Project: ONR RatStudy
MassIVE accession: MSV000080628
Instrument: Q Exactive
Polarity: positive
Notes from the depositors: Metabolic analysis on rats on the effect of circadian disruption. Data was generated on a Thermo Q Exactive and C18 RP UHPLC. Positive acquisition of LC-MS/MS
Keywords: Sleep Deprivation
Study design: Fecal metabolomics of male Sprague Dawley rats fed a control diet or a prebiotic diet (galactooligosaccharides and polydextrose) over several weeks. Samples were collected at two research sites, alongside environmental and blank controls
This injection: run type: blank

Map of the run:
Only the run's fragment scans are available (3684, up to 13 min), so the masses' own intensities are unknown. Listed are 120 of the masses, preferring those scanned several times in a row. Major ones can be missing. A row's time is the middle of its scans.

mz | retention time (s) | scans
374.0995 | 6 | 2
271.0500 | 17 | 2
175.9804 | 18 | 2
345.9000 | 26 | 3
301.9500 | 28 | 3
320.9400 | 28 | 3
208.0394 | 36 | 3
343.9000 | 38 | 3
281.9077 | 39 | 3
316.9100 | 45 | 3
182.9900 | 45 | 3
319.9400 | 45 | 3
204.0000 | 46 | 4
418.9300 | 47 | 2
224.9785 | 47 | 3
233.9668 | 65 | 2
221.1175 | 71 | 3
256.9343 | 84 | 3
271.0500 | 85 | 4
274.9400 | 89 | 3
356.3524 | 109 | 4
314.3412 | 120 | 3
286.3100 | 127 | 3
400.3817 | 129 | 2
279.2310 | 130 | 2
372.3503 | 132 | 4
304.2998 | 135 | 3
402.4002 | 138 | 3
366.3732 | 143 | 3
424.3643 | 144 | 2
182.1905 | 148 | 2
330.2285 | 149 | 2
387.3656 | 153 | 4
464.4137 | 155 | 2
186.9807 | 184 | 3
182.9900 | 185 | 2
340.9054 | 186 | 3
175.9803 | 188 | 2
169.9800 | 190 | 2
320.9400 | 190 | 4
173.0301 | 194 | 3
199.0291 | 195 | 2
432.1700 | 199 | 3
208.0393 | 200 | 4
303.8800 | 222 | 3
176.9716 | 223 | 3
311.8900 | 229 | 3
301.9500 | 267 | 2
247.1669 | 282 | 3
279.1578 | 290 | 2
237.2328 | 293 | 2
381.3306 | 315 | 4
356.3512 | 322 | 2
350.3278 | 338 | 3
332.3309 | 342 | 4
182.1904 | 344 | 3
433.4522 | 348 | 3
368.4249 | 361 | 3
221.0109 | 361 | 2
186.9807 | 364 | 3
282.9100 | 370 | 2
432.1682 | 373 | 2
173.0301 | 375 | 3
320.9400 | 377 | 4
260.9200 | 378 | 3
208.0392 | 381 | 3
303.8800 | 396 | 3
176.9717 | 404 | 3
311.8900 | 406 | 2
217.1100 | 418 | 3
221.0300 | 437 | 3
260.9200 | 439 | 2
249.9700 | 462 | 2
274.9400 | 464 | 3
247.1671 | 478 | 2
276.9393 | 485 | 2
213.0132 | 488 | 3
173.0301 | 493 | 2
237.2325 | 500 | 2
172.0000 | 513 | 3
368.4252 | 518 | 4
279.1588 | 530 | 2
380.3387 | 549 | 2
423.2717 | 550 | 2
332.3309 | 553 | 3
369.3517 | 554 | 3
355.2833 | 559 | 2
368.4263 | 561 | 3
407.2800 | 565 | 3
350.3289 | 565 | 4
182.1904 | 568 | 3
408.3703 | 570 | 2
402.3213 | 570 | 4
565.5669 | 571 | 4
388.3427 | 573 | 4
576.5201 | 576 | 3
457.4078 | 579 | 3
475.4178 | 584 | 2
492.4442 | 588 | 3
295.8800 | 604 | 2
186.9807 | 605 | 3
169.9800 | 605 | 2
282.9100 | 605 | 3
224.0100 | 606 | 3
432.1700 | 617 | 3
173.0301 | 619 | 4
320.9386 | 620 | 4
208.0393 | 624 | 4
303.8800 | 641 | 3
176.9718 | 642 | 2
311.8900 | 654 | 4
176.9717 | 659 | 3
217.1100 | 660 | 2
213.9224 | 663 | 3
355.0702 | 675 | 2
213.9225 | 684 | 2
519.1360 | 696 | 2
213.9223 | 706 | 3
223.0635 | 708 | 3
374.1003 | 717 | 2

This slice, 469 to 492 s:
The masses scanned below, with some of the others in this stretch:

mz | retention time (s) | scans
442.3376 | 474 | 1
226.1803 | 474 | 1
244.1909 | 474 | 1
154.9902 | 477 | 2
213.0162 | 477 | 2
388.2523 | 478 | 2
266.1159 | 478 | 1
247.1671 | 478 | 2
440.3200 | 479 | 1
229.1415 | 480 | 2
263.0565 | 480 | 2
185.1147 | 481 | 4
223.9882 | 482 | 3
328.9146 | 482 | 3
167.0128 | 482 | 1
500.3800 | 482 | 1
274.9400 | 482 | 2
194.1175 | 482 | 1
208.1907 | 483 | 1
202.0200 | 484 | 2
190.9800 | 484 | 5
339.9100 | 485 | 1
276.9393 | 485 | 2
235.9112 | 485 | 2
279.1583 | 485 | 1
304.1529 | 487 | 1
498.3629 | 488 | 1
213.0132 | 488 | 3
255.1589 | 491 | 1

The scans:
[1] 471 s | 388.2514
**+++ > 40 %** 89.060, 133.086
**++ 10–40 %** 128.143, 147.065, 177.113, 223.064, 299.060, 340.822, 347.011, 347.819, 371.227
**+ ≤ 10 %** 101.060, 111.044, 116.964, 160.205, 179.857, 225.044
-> Likely Octaethylene glycol, OCCOCCOCCOCCOCCOCCOCCOCCO (C16H34O9, [M+NH4]+). Confidence 0.72. Class: Organooxygen compounds.
Fragment ions:
  89.060: C4H9O2+ (*CCOCCO)
  101.060: C5H9O2+
  111.044: C6H7O2+
  133.086: C6H13O3+ (*CCOCCOCCO)
  147.065: C6H11O4+
  177.113: C8H17O4+ (*CCOCCOCCOCCO)
  371.227: C16H35O9+ loss of NH3
Structure candidates for C16H34O9 [M+NH4]+, most likely first:
  0.72 Octaethylene glycol, OCCOCCOCCOCCOCCOCCOCCOCCO
  0.28 not listed

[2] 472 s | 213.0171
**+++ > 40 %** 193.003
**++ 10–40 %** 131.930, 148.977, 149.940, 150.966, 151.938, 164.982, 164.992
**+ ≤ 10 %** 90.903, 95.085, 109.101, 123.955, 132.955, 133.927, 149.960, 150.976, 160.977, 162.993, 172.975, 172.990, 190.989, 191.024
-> Reads as inorganic or metal-containing ion. Confidence 0.80.

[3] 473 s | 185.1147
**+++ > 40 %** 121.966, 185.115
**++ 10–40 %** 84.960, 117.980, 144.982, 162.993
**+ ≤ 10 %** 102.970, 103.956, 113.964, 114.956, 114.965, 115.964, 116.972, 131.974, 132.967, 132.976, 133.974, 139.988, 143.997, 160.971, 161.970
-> Reads as inorganic or metal-containing ion. This scan alone may not settle the call. Confidence 0.78.

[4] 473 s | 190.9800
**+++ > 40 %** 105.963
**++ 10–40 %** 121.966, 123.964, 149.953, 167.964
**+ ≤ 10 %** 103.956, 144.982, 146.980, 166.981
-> Reads as inorganic or metal-containing ion. Confidence 0.80.

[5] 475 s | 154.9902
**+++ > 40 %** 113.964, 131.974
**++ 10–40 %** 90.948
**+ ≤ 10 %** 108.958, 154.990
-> Reads as inorganic or metal-containing ion. Confidence 0.80.

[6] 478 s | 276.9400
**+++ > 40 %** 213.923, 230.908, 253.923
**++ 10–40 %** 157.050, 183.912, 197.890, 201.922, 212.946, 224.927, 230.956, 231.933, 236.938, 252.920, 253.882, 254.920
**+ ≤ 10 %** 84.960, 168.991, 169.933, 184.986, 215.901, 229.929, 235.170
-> Reads as inorganic or metal-containing ion. Confidence 0.80.

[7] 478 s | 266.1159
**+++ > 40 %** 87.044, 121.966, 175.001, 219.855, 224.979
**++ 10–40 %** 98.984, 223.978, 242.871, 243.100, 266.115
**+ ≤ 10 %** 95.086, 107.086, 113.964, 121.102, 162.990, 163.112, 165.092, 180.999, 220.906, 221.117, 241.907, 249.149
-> No formula scored well. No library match.

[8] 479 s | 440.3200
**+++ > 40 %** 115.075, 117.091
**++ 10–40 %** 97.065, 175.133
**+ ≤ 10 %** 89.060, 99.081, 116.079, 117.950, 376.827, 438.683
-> C21H46NO8+; most likely C21H42O8 as [M+NH4]+. No structure assigned. Confidence 0.97. Class: Organooxygen compounds.
Fragment ions:
  89.060: C4H9O2+
  97.065: C6H9O+
  99.081: C6H11O+
  115.075: C6H11O2+
  117.091: C6H13O2+
  175.133: C9H19O3+
Structure candidates for C21H42O8 [M+NH4]+, most likely first:
  0.13 CC(O)COC(C)COC(C)COC(C)COC(C)COC(C)COCC1CO1 (in silico)
  0.87 not listed

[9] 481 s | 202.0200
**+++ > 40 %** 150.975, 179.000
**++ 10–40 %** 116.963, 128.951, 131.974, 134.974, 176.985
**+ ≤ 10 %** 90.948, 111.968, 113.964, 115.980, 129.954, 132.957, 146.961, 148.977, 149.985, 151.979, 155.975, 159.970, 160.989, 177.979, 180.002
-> Reads as inorganic or metal-containing ion. Confidence 0.80.

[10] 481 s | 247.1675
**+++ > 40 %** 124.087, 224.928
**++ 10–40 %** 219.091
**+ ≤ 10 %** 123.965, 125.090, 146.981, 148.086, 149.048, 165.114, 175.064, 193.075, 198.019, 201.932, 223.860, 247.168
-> Ion formula probably C12H19N6+. This spectrum alone may not be enough to confirm it. Confidence 0.77.
Fragment ions:
  124.087: C6H10N3+ loss of C6H9N3
  148.086: C8H10N3+ loss of C4H9N3
  247.168: C12H19N6+ (precursor)

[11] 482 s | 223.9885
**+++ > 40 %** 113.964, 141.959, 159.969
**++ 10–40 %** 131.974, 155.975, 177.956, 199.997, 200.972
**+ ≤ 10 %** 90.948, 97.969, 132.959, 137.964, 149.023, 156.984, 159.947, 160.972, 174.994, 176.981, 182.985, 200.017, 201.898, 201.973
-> Reads as inorganic or metal-containing ion. Confidence 0.80.

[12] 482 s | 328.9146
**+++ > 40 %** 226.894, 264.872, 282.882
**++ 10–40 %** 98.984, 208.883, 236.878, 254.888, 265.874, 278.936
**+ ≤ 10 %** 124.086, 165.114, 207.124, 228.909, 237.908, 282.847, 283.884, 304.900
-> Reads as inorganic or metal-containing ion. Confidence 0.80.

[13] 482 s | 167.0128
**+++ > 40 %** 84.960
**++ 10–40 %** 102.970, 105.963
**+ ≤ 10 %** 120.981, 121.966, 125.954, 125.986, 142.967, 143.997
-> Reads as inorganic or metal-containing ion. Confidence 0.80.

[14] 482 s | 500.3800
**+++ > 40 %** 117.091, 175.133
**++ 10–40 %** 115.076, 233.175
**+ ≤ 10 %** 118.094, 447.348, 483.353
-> PPG (8), CC(O)COC(C)COC(C)COC(C)COC(C)COC(C)COC(C)COC(C)CO or a close isomer (C24H50O9, [M+NH4]+). Confidence 0.93. Class: Organooxygen compounds.
Fragment ions:
  115.076: C6H11O2+
  117.091: C6H13O2+
  175.133: C9H19O3+
  233.175: C12H25O4+
  483.353: C24H51O9+ loss of NH3
Structure candidates for C24H50O9 [M+NH4]+, most likely first:
  0.38 PPG (8), CC(O)COC(C)COC(C)COC(C)COC(C)COC(C)COC(C)COC(C)CO
  0.05 OCCCOCCCOCCCOCCCOCCCOCCCOCCCOCCCO
  0.04 CC(O)COC(C)COC(C)COC(C)COCC(C)OCC(C)OCC(C)OCC(C)O
  0.53 not listed

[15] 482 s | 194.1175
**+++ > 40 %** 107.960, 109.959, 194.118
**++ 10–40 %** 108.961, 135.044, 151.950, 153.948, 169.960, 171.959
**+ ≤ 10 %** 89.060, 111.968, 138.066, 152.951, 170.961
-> Ion formula probably C11H16NO2+. This spectrum alone may not be enough to confirm it. Much of the strong signal is not assigned to this ion.

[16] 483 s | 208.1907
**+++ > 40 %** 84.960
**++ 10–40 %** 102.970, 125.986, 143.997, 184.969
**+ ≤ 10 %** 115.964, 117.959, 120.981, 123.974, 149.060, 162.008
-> Ion formula probably C10H26NO3+. This spectrum alone may not be enough to confirm it. Much of the strong signal is not assigned to this ion.

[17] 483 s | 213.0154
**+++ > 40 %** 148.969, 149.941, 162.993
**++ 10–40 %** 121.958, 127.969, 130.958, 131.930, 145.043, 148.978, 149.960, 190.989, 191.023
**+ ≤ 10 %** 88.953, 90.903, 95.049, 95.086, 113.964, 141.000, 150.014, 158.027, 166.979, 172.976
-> Reads as inorganic or metal-containing ion. This scan alone may not settle the call. Confidence 0.77.

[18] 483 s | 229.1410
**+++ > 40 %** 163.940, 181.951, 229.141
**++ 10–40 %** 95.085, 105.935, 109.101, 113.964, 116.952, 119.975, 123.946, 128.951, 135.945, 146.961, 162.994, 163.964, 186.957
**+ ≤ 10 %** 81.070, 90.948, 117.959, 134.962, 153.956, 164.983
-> No formula scored well. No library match.

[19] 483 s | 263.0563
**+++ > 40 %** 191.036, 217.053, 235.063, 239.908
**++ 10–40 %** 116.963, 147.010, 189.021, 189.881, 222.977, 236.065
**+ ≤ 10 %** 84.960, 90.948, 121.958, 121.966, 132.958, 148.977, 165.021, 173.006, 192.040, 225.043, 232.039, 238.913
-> Precursor loses CO to 235.063, CH2O2 to 217.053. No formula scored well. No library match.

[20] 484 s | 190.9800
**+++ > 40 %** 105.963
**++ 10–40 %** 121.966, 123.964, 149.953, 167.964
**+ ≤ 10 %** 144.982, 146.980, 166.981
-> Reads as inorganic or metal-containing ion. Confidence 0.80.

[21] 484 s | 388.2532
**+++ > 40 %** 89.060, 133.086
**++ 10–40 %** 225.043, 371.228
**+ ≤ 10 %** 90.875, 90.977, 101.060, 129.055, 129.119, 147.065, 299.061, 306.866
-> Likely Octaethylene glycol, OCCOCCOCCOCCOCCOCCOCCOCCO (C16H34O9, [M+NH4]+). Confidence 0.72. Class: Organooxygen compounds.
Fragment ions:
  89.060: C4H9O2+ (*CCOCCO)
  101.060: C5H9O2+
  129.055: C6H9O3+
  133.086: C6H13O3+ (*CCOCCOCCO)
  147.065: C6H11O4+
  371.228: C16H35O9+ loss of NH3
Structure candidates for C16H34O9 [M+NH4]+, most likely first:
  0.72 Octaethylene glycol, OCCOCCOCCOCCOCCOCCOCCOCCO
  0.28 not listed

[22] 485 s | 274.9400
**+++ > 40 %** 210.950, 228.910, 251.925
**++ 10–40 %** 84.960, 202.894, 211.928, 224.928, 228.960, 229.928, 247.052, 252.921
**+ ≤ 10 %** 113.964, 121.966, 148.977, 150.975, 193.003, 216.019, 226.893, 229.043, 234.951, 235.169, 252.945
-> Reads as inorganic or metal-containing ion. Confidence 0.80.

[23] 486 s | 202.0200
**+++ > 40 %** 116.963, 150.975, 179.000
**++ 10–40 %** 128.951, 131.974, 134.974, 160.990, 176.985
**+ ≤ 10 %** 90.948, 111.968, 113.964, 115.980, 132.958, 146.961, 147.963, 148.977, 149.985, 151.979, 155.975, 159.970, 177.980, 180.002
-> Reads as inorganic or metal-containing ion. Confidence 0.80.

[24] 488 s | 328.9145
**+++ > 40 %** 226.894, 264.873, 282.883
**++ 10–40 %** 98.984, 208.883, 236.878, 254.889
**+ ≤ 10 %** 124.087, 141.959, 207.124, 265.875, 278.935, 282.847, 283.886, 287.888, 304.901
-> Reads as inorganic or metal-containing ion. Confidence 0.80.

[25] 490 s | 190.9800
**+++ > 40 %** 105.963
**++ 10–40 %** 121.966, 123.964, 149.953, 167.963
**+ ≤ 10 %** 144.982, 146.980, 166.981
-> Reads as inorganic or metal-containing ion. Confidence 0.80.

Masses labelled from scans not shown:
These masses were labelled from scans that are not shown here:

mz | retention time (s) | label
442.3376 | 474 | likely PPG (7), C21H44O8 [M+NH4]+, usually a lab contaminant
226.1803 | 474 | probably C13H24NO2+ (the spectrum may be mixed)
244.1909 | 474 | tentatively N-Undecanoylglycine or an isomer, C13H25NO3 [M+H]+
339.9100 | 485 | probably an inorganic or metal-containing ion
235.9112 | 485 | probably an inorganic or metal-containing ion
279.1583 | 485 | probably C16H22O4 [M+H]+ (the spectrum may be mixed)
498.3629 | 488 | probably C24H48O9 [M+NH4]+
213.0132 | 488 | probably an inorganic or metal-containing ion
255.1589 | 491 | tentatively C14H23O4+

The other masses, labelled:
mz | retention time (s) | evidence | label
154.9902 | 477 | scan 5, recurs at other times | probably an inorganic or metal-containing ion (perhaps background, or a peak's tail)
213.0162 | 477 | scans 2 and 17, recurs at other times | probably an inorganic or metal-containing ion (perhaps background, or a peak's tail)
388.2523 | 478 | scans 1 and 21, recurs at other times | likely Octaethylene glycol, C16H34O9 [M+NH4]+, usually a lab contaminant (perhaps background, or a peak's tail)
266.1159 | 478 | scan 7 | no label
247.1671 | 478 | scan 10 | tentatively C12H19N6+
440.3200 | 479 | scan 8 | probably C21H42O8 [M+NH4]+
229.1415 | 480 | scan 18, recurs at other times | no label (perhaps background, or a peak's tail)
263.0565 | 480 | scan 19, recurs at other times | no label (perhaps background, or a peak's tail)
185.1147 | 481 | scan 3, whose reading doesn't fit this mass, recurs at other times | no label (perhaps background, or a peak's tail)
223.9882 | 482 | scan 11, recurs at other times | probably an inorganic or metal-containing ion (perhaps background, or a peak's tail)
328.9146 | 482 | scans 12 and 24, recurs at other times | probably an inorganic or metal-containing ion (perhaps background, or a peak's tail)
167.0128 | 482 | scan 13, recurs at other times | probably an inorganic or metal-containing ion (perhaps background, or a peak's tail)
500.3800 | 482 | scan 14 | PPG (8) or an isomer, C24H50O9 [M+NH4]+, usually a lab contaminant
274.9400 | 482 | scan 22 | probably an inorganic or metal-containing ion
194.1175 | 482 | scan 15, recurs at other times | tentatively C11H16NO2+ (the spectrum may be mixed) (perhaps background, or a peak's tail)
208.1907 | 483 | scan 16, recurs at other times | tentatively C10H26NO3+ (the spectrum may be mixed) (perhaps background, or a peak's tail)
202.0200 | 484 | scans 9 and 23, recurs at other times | probably an inorganic or metal-containing ion (perhaps background, or a peak's tail)
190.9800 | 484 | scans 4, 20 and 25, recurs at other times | probably an inorganic or metal-containing ion (perhaps background, or a peak's tail)
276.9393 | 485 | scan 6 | probably an inorganic or metal-containing ion
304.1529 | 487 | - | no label